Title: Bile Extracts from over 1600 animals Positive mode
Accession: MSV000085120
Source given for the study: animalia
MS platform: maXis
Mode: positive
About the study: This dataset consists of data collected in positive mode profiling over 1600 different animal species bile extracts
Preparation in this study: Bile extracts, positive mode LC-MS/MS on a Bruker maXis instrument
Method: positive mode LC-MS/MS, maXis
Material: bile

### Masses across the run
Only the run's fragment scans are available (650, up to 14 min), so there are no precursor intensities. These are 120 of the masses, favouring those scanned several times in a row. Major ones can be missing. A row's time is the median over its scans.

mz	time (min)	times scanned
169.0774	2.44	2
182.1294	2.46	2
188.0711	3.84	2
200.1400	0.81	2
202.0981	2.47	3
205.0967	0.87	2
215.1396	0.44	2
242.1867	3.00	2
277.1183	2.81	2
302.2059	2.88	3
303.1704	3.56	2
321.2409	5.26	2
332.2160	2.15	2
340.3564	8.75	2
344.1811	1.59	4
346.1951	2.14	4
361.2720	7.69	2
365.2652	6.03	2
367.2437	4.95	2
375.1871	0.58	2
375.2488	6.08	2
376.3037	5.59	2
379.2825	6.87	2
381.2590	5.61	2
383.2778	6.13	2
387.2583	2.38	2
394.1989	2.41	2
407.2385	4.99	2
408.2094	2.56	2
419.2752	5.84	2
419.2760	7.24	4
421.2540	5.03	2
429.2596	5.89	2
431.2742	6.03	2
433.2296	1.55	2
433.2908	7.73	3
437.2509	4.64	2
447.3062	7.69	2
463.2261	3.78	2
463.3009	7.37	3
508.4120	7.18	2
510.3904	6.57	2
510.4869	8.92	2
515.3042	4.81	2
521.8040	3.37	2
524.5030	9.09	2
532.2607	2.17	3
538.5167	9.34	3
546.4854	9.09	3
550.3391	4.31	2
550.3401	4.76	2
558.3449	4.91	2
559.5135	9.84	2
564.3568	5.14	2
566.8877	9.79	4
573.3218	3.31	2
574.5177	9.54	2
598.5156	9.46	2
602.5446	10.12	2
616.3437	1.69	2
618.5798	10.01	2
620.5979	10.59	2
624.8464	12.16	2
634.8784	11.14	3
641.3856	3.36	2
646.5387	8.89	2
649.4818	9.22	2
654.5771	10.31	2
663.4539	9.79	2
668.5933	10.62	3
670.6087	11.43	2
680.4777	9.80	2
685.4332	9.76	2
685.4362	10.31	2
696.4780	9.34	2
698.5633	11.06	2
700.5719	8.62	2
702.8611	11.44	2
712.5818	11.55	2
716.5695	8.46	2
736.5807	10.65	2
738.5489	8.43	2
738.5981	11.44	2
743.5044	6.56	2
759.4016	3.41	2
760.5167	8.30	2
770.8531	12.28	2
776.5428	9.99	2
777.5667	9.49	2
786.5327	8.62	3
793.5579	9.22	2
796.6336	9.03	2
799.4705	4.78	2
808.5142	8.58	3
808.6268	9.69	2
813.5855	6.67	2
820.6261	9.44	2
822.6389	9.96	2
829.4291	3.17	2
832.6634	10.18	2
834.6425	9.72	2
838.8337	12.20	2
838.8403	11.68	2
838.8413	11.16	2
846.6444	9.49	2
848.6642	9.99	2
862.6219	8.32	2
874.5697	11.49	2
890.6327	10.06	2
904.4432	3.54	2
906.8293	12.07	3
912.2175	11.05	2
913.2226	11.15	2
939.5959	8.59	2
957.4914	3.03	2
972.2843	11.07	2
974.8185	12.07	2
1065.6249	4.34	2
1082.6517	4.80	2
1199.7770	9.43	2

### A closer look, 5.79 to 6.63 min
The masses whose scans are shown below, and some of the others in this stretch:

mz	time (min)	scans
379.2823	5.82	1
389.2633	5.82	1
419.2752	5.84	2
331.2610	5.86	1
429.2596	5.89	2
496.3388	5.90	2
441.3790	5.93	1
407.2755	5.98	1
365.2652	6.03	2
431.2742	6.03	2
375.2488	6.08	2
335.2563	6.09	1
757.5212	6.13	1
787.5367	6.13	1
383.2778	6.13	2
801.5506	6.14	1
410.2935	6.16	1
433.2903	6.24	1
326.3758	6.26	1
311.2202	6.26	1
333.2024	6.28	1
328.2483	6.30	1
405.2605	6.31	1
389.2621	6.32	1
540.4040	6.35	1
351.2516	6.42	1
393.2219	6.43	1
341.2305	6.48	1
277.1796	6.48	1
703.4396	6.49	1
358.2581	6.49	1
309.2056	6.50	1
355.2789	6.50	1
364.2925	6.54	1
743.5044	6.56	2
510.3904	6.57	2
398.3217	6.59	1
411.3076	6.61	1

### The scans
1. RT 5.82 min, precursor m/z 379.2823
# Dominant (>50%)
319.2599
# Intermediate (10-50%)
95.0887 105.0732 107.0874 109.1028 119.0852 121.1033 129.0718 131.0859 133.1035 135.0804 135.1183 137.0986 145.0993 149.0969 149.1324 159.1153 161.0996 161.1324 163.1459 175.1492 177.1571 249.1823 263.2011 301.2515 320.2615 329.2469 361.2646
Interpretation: Ion formula C23H39O4+; adduct and structure open. Estimated probability 0.91.
Peak assignments: 119.0852 C9H11+; 131.0859 C10H11+; 135.0804 C9H11O+; 149.0969 C10H13O+; 149.1324 C11H17+; 159.1153 C12H15+; 161.1324 C12H17+; 175.1492 C13H19+; 249.1823 C16H25O2+ (C7H14O2 lost); 263.2011 C17H27O2+ (C6H12O2 lost); 301.2515 C21H33O+ (C2H6O3 lost); 319.2599 C21H35O2+ (C2H4O2 lost); 329.2469 C22H33O2+

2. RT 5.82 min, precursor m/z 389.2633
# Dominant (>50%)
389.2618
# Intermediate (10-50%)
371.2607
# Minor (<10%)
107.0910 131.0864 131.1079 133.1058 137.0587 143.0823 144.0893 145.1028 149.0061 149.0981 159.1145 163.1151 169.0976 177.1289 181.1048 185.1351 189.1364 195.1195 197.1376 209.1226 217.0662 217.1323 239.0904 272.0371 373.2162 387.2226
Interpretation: Best ion formula, uncertain: C22H38NaO4+. Another ion of the same compound would help confirm this.

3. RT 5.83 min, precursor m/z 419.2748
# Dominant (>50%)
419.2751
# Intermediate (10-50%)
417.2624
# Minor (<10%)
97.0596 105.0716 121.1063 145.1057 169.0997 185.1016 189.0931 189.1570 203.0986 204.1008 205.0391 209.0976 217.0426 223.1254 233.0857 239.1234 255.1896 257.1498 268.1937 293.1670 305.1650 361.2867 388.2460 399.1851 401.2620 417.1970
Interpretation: Best ion formula, uncertain: C25H39O5+. A better scan would help confirm this.

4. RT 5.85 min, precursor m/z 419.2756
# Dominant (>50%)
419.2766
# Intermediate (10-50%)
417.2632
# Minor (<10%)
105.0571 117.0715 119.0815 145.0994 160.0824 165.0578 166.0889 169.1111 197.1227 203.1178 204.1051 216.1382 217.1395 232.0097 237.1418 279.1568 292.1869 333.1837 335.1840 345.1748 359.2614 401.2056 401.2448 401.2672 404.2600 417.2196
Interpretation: Best ion formula, uncertain: C25H39O5+. A better scan would help confirm this.

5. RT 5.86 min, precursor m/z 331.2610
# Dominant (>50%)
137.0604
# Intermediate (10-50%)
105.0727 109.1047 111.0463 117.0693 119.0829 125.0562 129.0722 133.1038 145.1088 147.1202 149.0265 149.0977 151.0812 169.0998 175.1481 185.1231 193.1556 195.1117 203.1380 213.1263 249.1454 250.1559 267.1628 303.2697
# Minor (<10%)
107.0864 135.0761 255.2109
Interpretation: Best ion formula, uncertain: C22H35O2+. Much of the strong signal is not assigned to this ion.

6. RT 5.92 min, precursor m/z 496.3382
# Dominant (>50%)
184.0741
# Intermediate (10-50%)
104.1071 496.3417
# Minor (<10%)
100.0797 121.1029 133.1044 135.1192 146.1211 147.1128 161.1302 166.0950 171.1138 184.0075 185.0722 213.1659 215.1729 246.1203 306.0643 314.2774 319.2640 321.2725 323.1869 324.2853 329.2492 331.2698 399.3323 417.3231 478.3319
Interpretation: Fragments are those of a lysophosphatidylcholine. Mass fits LPC 16:0, C24H50NO7P, as [M+H]+.
Peak assignments: 104.1071 C5H14NO+; 319.2640 C21H35O2+; 329.2492 C22H33O2+; 496.3417 precursor

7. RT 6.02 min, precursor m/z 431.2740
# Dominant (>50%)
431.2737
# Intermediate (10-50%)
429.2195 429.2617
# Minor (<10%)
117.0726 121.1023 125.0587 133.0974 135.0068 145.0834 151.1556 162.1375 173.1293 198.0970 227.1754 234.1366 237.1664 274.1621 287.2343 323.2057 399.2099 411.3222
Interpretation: Best ion formula, uncertain: C24H40NaO5+. A better scan would help confirm this.

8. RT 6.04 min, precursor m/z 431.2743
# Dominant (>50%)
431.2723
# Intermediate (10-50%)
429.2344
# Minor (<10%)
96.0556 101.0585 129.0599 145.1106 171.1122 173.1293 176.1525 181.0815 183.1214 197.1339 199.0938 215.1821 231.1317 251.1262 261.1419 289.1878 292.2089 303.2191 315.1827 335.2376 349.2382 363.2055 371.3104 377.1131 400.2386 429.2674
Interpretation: Ion formula C24H40NaO5+; adduct and structure open. A better scan would help confirm this.

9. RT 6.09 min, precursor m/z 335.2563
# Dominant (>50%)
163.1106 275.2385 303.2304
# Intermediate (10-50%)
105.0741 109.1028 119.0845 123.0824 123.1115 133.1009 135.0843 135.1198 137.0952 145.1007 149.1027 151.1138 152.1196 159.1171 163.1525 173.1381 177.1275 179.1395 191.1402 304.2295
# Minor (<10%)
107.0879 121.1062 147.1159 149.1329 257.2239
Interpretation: Likely formula C21H34O3 ([M+H]+, ion C21H35O3+). Estimated probability 0.84.
Peak assignments: 119.0845 C9H11+; 133.1009 C10H13+; 137.0952 C9H13O+ (C12H22O2 lost); 145.1007 C11H13+ (C10H22O3 lost); 147.1159 C11H15+ (C10H20O3 lost); 149.1329 C11H17+ (C10H18O3 lost); 159.1171 C12H15+ (C9H20O3 lost); 163.1106 C11H15O+ (C10H20O2 lost); 177.1275 C12H17O+ (C9H18O2 lost); 257.2239 C19H29+ (C2H6O3 lost); 275.2385 C19H31O+ (C2H4O2 lost); 303.2304 C20H31O2+ (CH4O lost)

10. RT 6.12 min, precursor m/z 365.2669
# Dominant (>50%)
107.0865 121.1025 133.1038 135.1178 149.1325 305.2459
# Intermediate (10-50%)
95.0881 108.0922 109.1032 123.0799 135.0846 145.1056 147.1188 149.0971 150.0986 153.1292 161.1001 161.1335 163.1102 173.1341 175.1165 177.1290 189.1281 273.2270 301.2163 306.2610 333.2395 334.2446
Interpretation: Best ion formula, uncertain: C22H37O4+. Estimated probability 0.87.
Peak assignments: 107.0865 C8H11+; 121.1025 C9H13+; 123.0799 C8H11O+; 135.1178 C10H15+; 149.0971 C10H13O+; 149.1325 C11H17+; 161.1335 C12H17+; 163.1102 C11H15O+; 189.1281 C13H17O+ (C9H20O3 lost); 301.2163 C20H29O2+; 305.2459 C20H33O2+ (C2H4O2 lost); 333.2395 C21H33O3+ (CH4O lost)

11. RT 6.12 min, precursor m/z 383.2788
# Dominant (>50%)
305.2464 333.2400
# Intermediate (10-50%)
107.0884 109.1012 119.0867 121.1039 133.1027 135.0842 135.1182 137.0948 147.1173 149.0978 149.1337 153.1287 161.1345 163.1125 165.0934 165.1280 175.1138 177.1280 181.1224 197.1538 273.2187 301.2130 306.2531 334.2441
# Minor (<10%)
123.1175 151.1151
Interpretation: Best ion formula, uncertain: C22H39O5+. Another ion of the same compound would help confirm this. Estimated probability 0.73.
Peak assignments: 109.1012 C8H13+; 119.0867 C9H11+; 123.1175 C9H15+; 137.0948 C9H13O+; 147.1173 C11H15+; 149.1337 C11H17+; 163.1125 C11H15O+; 165.1280 C11H17O+; 177.1280 C12H17O+; 181.1224 C11H17O2+; 197.1538 C12H21O2+ (C10H18O3 lost); 273.2187 C19H29O+; 301.2130 C20H29O2+; 305.2464 C20H33O2+ (C2H6O3 lost); 333.2400 C21H33O3+

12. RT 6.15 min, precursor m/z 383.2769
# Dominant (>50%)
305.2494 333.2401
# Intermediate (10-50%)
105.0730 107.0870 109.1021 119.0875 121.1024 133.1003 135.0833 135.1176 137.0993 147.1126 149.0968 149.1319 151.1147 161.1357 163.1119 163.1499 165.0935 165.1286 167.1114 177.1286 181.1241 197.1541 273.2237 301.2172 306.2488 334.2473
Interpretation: Best ion formula, uncertain: C22H39O5+. Another ion of the same compound would help confirm this. Estimated probability 0.76.
Peak assignments: 109.1021 C8H13+; 121.1024 C9H13+; 133.1003 C10H13+; 135.1176 C10H15+; 149.0968 C10H13O+; 149.1319 C11H17+; 163.1119 C11H15O+; 165.1286 C11H17O+; 177.1286 C12H17O+; 197.1541 C12H21O2+ (C10H18O3 lost); 301.2172 C20H29O2+; 305.2494 C20H33O2+ (C2H6O3 lost); 333.2401 C21H33O3+

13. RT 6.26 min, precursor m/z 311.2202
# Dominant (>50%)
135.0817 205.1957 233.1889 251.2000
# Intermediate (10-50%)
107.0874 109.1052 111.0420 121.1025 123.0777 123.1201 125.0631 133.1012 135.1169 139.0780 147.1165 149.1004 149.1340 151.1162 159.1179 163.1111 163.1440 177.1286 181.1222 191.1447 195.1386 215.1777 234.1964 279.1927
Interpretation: Likely formula C18H30O4 ([M+H]+, ion C18H31O4+). Estimated probability 0.77.
Peak assignments: 121.1025 C9H13+ (C9H18O4 lost); 133.1012 C10H13+ (C8H18O4 lost); 135.0817 C9H11O+ (C9H20O3 lost); 135.1169 C10H15+ (C8H16O4 lost); 147.1165 C11H15+ (C7H16O4 lost); 159.1179 C12H15+; 163.1111 C11H15O+ (C7H16O3 lost); 177.1286 C12H17O+ (C6H14O3 lost); 181.1222 C11H17O2+ (C7H14O2 lost); 195.1386 C12H19O2+ (C6H12O2 lost); 205.1957 C15H25+ (C3H6O4 lost); 215.1777 C16H23+; 233.1889 C16H25O+ (C2H6O3 lost); 251.2000 C16H27O2+ (C2H4O2 lost); 279.1927 C17H27O3+ (CH4O lost)

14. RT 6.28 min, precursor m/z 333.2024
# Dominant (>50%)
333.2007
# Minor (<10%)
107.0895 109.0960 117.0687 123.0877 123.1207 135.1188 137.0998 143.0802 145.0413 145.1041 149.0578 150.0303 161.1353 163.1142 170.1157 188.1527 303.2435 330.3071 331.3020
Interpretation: Comes out with scan 13, and the two masses fit one molecule, C18H30O4, as [M+H]+ there and [M+Na]+ here. That would make the ion C18H30NaO4+.

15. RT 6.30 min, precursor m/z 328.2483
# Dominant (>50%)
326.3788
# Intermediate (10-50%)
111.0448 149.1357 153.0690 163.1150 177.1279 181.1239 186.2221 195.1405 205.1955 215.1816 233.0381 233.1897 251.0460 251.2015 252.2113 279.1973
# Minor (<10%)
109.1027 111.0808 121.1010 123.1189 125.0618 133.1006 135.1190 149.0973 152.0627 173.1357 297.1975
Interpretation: Elutes with scan 13, and the two masses fit one molecule, C18H30O4, as [M+H]+ there and [M+NH4]+ here. The ion is then C18H34NO4+.

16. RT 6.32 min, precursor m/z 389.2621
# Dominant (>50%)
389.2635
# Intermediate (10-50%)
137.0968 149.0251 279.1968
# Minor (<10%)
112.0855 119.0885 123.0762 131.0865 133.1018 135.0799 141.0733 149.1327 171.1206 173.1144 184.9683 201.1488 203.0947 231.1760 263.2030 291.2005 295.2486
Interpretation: Best ion formula, uncertain: C22H38NaO4+. Another ion of the same compound would help confirm this.

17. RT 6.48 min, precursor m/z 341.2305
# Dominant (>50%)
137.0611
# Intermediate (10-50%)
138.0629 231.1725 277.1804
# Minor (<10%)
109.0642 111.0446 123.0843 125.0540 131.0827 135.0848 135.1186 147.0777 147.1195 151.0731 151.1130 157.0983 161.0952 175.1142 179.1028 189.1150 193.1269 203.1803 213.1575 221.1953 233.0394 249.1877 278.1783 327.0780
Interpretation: Best ion formula, uncertain: C19H33O5+.

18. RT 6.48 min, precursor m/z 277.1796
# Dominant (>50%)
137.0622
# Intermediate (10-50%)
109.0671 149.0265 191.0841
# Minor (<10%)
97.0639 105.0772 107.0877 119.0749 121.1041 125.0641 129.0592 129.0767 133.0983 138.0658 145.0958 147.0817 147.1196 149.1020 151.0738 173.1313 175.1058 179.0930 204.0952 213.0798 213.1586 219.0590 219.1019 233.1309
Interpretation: Best ion formula, uncertain: C17H25O3+. Much of the strong signal is not assigned to this ion.

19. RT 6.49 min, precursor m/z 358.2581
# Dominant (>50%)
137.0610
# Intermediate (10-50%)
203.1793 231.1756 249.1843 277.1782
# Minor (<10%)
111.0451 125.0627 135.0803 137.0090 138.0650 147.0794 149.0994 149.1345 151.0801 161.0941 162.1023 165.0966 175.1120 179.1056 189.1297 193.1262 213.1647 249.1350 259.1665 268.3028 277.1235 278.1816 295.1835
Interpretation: Best ion formula, uncertain: C19H36NO5+. Estimated probability 0.54.
Peak assignments: 111.0451 C6H7O2+; 137.0610 C8H9O2+; 175.1120 C12H15O+; 179.1056 C11H15O2+; 213.1647 C16H21+; 231.1756 C16H23O+; 249.1843 C16H25O2+; 277.1782 C17H25O3+

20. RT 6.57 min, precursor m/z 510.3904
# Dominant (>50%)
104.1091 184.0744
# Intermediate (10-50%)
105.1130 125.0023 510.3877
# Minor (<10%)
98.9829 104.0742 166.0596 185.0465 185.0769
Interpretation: LPC O-18:0, C26H56NO6P, [M+H]+ (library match).

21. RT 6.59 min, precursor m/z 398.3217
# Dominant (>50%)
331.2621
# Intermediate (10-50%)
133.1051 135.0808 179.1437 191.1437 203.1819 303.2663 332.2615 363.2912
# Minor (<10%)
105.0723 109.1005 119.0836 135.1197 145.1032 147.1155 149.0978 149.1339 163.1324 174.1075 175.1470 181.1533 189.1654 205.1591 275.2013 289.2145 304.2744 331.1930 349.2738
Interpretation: Small ions: 163.1324 C8H19O3+. Formula candidates: C23H44NO4+ 0.16.

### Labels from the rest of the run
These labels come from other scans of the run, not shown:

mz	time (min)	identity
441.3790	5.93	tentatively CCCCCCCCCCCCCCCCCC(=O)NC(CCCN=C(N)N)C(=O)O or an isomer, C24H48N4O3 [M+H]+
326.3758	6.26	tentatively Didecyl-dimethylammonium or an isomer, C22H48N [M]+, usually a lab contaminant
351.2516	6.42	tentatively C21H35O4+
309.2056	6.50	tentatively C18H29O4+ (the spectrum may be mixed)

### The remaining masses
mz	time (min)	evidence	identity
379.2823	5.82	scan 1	C23H39O4+
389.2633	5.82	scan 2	tentatively C22H38NaO4+
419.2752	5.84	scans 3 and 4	tentatively C25H39O5+
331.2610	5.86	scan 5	tentatively C22H35O2+ (the spectrum may be mixed)
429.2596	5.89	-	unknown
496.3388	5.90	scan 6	LPC 16:0, C24H50NO7P [M+H]+
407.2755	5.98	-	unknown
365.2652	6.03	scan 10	tentatively C22H37O4+
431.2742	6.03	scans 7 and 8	tentatively C24H40NaO5+
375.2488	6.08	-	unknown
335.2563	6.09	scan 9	probably C21H34O3 [M+H]+
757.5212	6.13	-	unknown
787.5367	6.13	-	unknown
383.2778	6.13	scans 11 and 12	tentatively C22H39O5+
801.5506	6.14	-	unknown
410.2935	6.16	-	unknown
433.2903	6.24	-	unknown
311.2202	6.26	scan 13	probably C18H30O4 [M+H]+
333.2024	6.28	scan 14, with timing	probably [M+Na]+ of the molecule that gives 311.2202 (C18H30O4)
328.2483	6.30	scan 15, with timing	probably [M+NH4]+ of the molecule that gives 311.2202 (C18H30O4)
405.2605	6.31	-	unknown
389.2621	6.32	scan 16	tentatively C22H38NaO4+
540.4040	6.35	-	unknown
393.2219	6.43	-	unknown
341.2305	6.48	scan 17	tentatively C19H33O5+
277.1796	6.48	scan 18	tentatively C17H25O3+ (the spectrum may be mixed)
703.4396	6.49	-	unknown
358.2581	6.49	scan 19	tentatively C19H36NO5+
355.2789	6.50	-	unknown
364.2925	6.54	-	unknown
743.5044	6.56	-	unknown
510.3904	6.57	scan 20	putatively LPC O-18:0, C26H56NO6P [M+H]+
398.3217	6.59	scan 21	unknown
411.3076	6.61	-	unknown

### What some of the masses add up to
- At 6.26 min, 3 masses probably come from one molecule, C18H30O4: 311.2202 [M+H]+, 333.2024 [M+Na]+ and 328.2483 [M+NH4]+.